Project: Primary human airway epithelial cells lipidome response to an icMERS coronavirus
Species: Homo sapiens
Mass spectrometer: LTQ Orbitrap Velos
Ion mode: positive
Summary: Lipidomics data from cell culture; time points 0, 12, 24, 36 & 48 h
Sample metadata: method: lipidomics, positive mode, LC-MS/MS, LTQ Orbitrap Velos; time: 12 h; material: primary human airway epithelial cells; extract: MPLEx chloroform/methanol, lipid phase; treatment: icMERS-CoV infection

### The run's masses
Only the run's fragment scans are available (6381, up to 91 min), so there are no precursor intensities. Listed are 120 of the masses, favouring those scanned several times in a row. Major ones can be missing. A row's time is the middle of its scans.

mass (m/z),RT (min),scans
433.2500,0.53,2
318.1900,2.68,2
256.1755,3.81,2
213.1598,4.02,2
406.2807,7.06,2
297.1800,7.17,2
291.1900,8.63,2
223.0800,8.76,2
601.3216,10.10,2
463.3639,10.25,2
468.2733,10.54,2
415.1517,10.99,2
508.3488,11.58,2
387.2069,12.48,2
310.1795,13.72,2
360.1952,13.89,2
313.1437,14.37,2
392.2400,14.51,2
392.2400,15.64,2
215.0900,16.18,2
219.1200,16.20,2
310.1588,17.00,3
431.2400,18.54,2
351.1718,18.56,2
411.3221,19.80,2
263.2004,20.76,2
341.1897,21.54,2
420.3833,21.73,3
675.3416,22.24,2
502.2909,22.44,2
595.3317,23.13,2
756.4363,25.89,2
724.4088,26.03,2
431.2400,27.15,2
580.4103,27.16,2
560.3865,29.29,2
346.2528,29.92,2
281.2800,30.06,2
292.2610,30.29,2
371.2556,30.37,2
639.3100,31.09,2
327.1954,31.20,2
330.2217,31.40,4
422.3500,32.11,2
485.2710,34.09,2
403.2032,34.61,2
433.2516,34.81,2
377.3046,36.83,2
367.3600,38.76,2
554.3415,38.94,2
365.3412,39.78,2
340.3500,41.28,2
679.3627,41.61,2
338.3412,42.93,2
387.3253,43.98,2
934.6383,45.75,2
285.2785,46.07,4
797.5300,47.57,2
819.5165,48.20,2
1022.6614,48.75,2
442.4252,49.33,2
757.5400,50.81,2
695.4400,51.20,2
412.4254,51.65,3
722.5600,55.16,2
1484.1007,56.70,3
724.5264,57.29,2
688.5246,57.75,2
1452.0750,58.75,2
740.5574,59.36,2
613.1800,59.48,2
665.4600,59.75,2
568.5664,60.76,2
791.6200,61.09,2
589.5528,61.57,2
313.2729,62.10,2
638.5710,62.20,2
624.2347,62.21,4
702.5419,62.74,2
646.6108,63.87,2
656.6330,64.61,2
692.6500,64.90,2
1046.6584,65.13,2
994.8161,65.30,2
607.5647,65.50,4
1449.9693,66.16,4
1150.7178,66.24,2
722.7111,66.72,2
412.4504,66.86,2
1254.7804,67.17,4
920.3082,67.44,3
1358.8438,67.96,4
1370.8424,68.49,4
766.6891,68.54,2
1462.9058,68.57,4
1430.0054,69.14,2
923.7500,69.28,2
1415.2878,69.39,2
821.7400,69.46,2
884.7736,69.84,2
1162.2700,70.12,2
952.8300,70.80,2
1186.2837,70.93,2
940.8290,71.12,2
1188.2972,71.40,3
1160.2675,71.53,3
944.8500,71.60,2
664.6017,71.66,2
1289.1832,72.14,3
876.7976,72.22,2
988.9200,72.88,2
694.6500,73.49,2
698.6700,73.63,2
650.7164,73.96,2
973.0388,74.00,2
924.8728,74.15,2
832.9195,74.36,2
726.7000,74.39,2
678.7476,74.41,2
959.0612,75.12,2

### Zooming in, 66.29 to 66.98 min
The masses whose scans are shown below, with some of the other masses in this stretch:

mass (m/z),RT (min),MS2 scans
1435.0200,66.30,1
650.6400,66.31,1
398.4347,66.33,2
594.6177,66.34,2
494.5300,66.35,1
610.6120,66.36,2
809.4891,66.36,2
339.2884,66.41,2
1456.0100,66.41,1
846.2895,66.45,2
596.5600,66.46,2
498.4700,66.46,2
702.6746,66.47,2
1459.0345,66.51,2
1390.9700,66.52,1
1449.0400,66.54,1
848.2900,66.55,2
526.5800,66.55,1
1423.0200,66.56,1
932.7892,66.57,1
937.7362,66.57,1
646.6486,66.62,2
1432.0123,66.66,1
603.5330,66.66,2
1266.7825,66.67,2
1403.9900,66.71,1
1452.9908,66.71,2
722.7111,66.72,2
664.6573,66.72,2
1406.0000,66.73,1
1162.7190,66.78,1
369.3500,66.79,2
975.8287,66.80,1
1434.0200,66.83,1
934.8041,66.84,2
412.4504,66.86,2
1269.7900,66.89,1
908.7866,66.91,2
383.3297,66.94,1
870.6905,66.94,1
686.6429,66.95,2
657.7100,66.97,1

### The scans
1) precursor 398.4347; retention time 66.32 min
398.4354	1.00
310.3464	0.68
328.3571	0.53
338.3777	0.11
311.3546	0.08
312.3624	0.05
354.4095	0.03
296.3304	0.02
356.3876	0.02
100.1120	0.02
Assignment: Composition C26H56NO+; not identified further.
Annotated peaks:
- 398.4354 C26H56NO+ (precursor)
- 354.4095 C24H52N+ (loss of C2H4O)
- 338.3777 C23H48N+ (loss of C3H8O)
- 328.3571 C21H46NO+ (loss of C5H10)
- 312.3624 C21H46N+ (loss of C5H10O)
- 310.3464 C21H44N+ (loss of C5H12O)

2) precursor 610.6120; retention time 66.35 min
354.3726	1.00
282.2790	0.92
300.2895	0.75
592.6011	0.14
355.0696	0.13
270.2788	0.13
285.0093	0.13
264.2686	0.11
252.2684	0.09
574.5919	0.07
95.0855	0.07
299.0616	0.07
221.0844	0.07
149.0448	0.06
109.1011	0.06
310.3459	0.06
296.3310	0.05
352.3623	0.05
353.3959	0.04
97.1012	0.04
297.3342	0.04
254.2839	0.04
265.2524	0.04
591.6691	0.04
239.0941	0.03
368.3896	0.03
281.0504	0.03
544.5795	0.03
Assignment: Lipid Cer 39:0;O2 (C39H79NO3, [M+H]+); chains and positions are not fixed.
Annotated peaks:
- 592.6011 C39H78NO2+ (loss of H2O)
- 574.5919 C39H76NO+ (loss of 2 H2O)
- 354.3726 C23H48NO+
- 310.3459 C21H44N+
- 300.2895 C18H38NO2+
- 296.3310 C20H42N+
- 282.2790 C18H36NO+
- 270.2788 C17H36NO+
- 264.2686 C18H34N+
- 252.2684 C17H34N+
- 109.1011 C8H13+
- 97.1012 C7H13+
- 95.0855 C7H11+

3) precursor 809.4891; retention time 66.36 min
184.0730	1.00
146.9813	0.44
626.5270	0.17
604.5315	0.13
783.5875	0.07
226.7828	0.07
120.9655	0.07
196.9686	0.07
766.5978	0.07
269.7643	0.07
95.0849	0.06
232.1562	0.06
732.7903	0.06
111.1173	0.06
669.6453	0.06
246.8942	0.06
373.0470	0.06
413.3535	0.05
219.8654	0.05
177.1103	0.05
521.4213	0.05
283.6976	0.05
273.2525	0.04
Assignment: Small ions: 111.1173 C8H15+, 95.0849 C7H11+. No confident formula. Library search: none.

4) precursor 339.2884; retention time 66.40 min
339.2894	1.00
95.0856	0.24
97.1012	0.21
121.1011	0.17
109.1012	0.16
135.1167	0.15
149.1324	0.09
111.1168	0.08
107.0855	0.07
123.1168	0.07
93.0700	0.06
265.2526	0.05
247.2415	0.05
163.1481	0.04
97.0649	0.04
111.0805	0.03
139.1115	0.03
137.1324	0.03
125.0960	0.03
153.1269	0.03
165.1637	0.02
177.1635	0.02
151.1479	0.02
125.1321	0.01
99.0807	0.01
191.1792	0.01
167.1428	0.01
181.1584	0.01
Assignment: Composition C21H39O3+; not identified further.
Annotated peaks:
- 339.2894 C21H39O3+ (precursor)
- 265.2526 C18H33O+ (loss of C3H6O2)
- 247.2415 C18H31+ (loss of C3H8O3)
- 191.1792 C14H23+
- 181.1584 C12H21O+
- 177.1635 C13H21+
- 167.1428 C11H19O+
- 165.1637 C12H21+
- 163.1481 C12H19+
- 153.1269 C10H17O+
- 151.1479 C11H19+
- 149.1324 C11H17+
- 139.1115 C9H15O+
- 137.1324 C10H17+
- 135.1167 C10H15+
- 125.1321 C9H17+
- 125.0960 C8H13O+
- 123.1168 C9H15+
- 121.1011 C9H13+
- 111.1168 C8H15+
- 111.0805 C7H11O+
- 109.1012 C8H13+
- 107.0855 C8H11+
- 99.0807 C6H11O+
- 97.1012 C7H13+
- 97.0649 C6H9O+
- 95.0856 C7H11+
- 93.0700 C7H9+

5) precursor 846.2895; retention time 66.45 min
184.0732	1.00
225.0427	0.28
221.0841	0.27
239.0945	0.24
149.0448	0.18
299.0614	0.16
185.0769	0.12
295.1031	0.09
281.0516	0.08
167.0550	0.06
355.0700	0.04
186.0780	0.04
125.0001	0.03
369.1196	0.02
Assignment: Likely siloxane background ion.

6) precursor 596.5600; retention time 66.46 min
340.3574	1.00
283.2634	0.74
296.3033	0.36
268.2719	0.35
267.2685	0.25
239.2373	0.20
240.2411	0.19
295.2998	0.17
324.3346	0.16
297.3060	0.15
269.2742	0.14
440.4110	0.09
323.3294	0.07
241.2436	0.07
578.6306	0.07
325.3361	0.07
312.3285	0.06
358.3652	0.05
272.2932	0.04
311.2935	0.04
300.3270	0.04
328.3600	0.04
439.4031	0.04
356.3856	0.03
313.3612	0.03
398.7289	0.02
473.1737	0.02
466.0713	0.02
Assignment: Ion formula probably C37H74NO4+.
Annotated peaks:
- 440.4110 C27H54NO3+
- 340.3574 C22H46NO+
- 323.3294 C22H43O+
- 311.2935 C20H39O2+
- 300.3270 C19H42NO+
- 295.2998 C20H39O+
- 283.2634 C18H35O2+
- 272.2932 C17H38NO+
- 267.2685 C18H35O+
- 239.2373 C16H31O+

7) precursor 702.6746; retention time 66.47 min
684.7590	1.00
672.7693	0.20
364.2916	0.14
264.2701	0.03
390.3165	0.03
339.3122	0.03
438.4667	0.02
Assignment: Composition C46H88NO3+; not identified further. A better scan would help confirm this. Some main peaks are unassigned, so the spectrum may be mixed.

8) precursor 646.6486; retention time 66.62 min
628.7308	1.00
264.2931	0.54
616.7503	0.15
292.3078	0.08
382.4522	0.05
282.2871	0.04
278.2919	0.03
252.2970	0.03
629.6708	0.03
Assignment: Ion formula probably C43H84NO2+. Some main peaks are unassigned, so the spectrum may be mixed.

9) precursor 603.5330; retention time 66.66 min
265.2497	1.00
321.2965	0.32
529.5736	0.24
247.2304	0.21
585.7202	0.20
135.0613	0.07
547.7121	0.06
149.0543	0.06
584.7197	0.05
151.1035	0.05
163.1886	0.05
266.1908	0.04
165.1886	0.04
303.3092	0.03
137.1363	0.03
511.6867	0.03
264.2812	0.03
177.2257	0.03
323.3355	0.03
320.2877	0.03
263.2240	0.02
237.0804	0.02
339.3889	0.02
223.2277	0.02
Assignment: Composition C39H71O4+; not identified further. A better scan would help confirm this.

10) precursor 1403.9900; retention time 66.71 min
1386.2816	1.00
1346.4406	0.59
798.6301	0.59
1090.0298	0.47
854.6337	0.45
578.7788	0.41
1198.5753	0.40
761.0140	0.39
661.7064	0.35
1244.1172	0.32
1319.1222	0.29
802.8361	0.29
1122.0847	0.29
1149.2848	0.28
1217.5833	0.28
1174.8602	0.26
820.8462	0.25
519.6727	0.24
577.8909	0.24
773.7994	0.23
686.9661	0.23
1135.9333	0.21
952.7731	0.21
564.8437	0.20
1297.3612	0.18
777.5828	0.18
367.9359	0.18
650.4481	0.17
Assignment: Ion formula probably C75H146NaO17P2+. Some main peaks are unassigned, so the spectrum may be mixed.

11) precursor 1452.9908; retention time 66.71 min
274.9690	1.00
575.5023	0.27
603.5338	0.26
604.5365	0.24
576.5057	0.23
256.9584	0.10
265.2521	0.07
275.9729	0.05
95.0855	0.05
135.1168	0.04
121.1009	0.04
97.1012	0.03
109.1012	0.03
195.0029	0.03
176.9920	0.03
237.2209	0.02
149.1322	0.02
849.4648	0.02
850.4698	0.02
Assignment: Ion formula probably C79H146NaO17P2+. The selected precursor is its M+1 isotope peak.

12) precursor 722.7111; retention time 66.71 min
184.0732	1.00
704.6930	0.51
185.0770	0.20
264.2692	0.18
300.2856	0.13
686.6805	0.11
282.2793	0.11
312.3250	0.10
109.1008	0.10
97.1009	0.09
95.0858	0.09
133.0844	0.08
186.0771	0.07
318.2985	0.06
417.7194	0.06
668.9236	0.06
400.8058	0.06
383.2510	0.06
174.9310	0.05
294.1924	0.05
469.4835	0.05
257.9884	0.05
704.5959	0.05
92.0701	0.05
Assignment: Small ions: 109.1008 C8H13+, 97.1009 C7H13+, 95.0858 C7H11+. No confident formula. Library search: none.

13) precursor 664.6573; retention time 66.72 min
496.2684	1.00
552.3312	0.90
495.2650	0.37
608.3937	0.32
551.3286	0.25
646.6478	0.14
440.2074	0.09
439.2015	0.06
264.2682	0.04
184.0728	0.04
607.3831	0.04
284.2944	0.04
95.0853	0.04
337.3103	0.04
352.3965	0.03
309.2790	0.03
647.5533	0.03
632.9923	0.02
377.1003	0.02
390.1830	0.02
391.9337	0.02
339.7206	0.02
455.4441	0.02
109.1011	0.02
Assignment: Ion formula probably C43H86NO3+. Some main peaks are unassigned, so the spectrum may be mixed.

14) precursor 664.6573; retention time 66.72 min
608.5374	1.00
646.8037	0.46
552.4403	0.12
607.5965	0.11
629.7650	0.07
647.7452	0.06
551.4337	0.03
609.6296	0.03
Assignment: Likely inorganic or metal-containing ion.

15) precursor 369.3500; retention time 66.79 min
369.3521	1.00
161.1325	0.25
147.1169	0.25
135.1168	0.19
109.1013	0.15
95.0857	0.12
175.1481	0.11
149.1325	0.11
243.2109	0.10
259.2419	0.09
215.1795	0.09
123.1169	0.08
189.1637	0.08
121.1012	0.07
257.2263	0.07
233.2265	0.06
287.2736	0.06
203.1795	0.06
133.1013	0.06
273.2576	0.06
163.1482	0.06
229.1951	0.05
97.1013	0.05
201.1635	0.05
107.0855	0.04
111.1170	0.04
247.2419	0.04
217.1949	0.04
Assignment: Composition C27H45+; not identified further.
Annotated peaks:
- 369.3521 C27H45+ (precursor)
- 287.2736 C21H35+ (loss of C6H10)
- 273.2576 C20H33+ (loss of C7H12)
- 259.2419 C19H31+
- 257.2263 C19H29+
- 247.2419 C18H31+
- 243.2109 C18H27+
- 233.2265 C17H29+
- 229.1951 C17H25+
- 217.1949 C16H25+
- 215.1795 C16H23+
- 203.1795 C15H23+
- 201.1635 C15H21+
- 189.1637 C14H21+
- 175.1481 C13H19+
- 163.1482 C12H19+
- 161.1325 C12H17+
- 149.1325 C11H17+
- 147.1169 C11H15+
- 135.1168 C10H15+
- 133.1013 C10H13+
- 123.1169 C9H15+
- 121.1012 C9H13+
- 111.1170 C8H15+
- 109.1013 C8H13+
- 107.0855 C8H11+
- 97.1013 C7H13+
- 95.0857 C7H11+

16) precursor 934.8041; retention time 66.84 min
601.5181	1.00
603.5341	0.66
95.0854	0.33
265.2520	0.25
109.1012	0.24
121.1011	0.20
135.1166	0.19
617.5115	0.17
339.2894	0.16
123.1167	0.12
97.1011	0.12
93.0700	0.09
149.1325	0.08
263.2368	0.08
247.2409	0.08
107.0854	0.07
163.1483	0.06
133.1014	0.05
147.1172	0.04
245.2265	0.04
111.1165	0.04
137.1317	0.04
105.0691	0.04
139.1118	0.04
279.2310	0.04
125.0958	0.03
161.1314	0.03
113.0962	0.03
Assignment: Ion formula probably C57H108NO8+.
Annotated peaks:
- 617.5115 C39H69O5+
- 603.5341 C39H71O4+
- 601.5181 C39H69O4+
- 339.2894 C21H39O3+
- 265.2520 C18H33O+
- 263.2368 C18H31O+
- 247.2409 C18H31+
- 245.2265 C18H29+
- 163.1483 C12H19+
- 149.1325 C11H17+
- 147.1172 C11H15+
- 135.1166 C10H15+
- 133.1014 C10H13+
- 123.1167 C9H15+
- 121.1011 C9H13+
- 111.1165 C8H15+
- 109.1012 C8H13+
- 107.0854 C8H11+
- 97.1011 C7H13+
- 95.0854 C7H11+
- 93.0700 C7H9+

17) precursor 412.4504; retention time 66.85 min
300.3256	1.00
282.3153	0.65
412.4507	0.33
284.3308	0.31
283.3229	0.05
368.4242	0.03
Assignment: Likely formula C27H58NO ([M]+, ion C27H58NO+).
Annotated peaks:
- 412.4507 C27H58NO+ (precursor)
- 300.3256 C19H42NO+
- 284.3308 C19H42N+
- 282.3153 C19H40N+

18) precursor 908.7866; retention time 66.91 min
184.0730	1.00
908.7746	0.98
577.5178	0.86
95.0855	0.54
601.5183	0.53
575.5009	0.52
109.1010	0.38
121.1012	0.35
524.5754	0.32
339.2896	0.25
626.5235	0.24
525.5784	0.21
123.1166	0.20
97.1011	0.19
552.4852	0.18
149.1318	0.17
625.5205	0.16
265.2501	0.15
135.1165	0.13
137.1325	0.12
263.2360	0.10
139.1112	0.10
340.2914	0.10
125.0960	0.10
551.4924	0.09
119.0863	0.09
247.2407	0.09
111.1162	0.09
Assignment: Small ions: 149.1318 C11H17+, 137.1325 C10H17+, 135.1165 C10H15+, 123.1166 C9H15+, 121.1012 C9H13+, 119.0863 C9H11+, 111.1162 C8H15+, 109.1010 C8H13+, 97.1011 C7H13+, 95.0855 C7H11+. No confident formula. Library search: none.

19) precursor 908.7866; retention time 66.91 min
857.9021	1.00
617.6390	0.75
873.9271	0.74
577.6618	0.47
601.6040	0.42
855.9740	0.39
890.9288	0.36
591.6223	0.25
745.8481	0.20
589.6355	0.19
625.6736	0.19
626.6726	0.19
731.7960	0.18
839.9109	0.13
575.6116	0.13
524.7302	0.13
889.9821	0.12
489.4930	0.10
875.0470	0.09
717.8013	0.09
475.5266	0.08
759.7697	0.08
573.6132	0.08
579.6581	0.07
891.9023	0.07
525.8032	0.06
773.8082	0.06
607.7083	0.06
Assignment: Ion formula probably C55H106NO8+. A better scan would help confirm this. Some main peaks are unassigned, so the spectrum may be mixed.

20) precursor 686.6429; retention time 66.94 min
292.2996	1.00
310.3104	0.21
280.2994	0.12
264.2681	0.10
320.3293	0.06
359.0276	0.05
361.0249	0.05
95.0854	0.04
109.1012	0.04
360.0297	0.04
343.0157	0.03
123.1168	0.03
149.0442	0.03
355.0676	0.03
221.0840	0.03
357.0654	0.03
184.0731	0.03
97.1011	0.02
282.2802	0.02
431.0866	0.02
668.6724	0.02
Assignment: Probably Cer 45:4;O2, C45H83NO3, as [M+H]+.
Annotated peaks:
- 320.3293 C22H42N+
- 310.3104 C20H40NO+
- 292.2996 C20H38N+
- 280.2994 C19H38N+
- 264.2681 C18H34N+

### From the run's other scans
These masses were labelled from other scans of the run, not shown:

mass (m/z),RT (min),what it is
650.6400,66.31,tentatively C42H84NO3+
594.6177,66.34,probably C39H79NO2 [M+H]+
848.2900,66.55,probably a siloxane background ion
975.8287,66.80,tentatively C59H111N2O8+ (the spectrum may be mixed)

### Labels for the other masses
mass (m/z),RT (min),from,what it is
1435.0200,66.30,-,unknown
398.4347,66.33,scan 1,C26H56NO+
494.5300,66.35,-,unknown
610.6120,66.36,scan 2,"Cer 39:0;O2, C39H79NO3 [M+H]+"
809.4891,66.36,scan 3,unknown
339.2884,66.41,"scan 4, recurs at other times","C21H39O3+ (perhaps background, or a peak's tail)"
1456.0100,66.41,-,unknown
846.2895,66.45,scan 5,probably a siloxane background ion
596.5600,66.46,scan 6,tentatively C37H74NO4+
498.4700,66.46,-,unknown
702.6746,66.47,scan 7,probably C46H88NO3+ (the spectrum may be mixed)
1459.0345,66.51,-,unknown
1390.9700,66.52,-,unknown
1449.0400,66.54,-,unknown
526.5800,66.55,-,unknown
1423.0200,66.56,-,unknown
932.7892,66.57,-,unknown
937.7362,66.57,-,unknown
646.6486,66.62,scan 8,tentatively C43H84NO2+ (the spectrum may be mixed)
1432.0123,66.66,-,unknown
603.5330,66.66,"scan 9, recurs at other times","probably C39H71O4+ (perhaps background, or a peak's tail)"
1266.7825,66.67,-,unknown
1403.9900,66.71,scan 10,tentatively C75H146NaO17P2+ (the spectrum may be mixed)
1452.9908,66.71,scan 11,perhaps an isotope peak of C79H146NaO17P2+
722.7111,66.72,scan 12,unknown
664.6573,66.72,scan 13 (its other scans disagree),tentatively C43H86NO3+ (the spectrum may be mixed)
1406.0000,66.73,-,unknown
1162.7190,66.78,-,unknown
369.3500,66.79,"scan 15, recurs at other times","C27H45+ (perhaps background, or a peak's tail)"
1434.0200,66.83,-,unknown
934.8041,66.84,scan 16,tentatively C57H108NO8+
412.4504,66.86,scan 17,probably C27H58NO [M]+
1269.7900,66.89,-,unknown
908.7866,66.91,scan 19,tentatively C55H106NO8+ (the spectrum may be mixed)
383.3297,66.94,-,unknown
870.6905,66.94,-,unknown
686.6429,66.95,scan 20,"likely Cer 45:4;O2, C45H83NO3 [M+H]+"
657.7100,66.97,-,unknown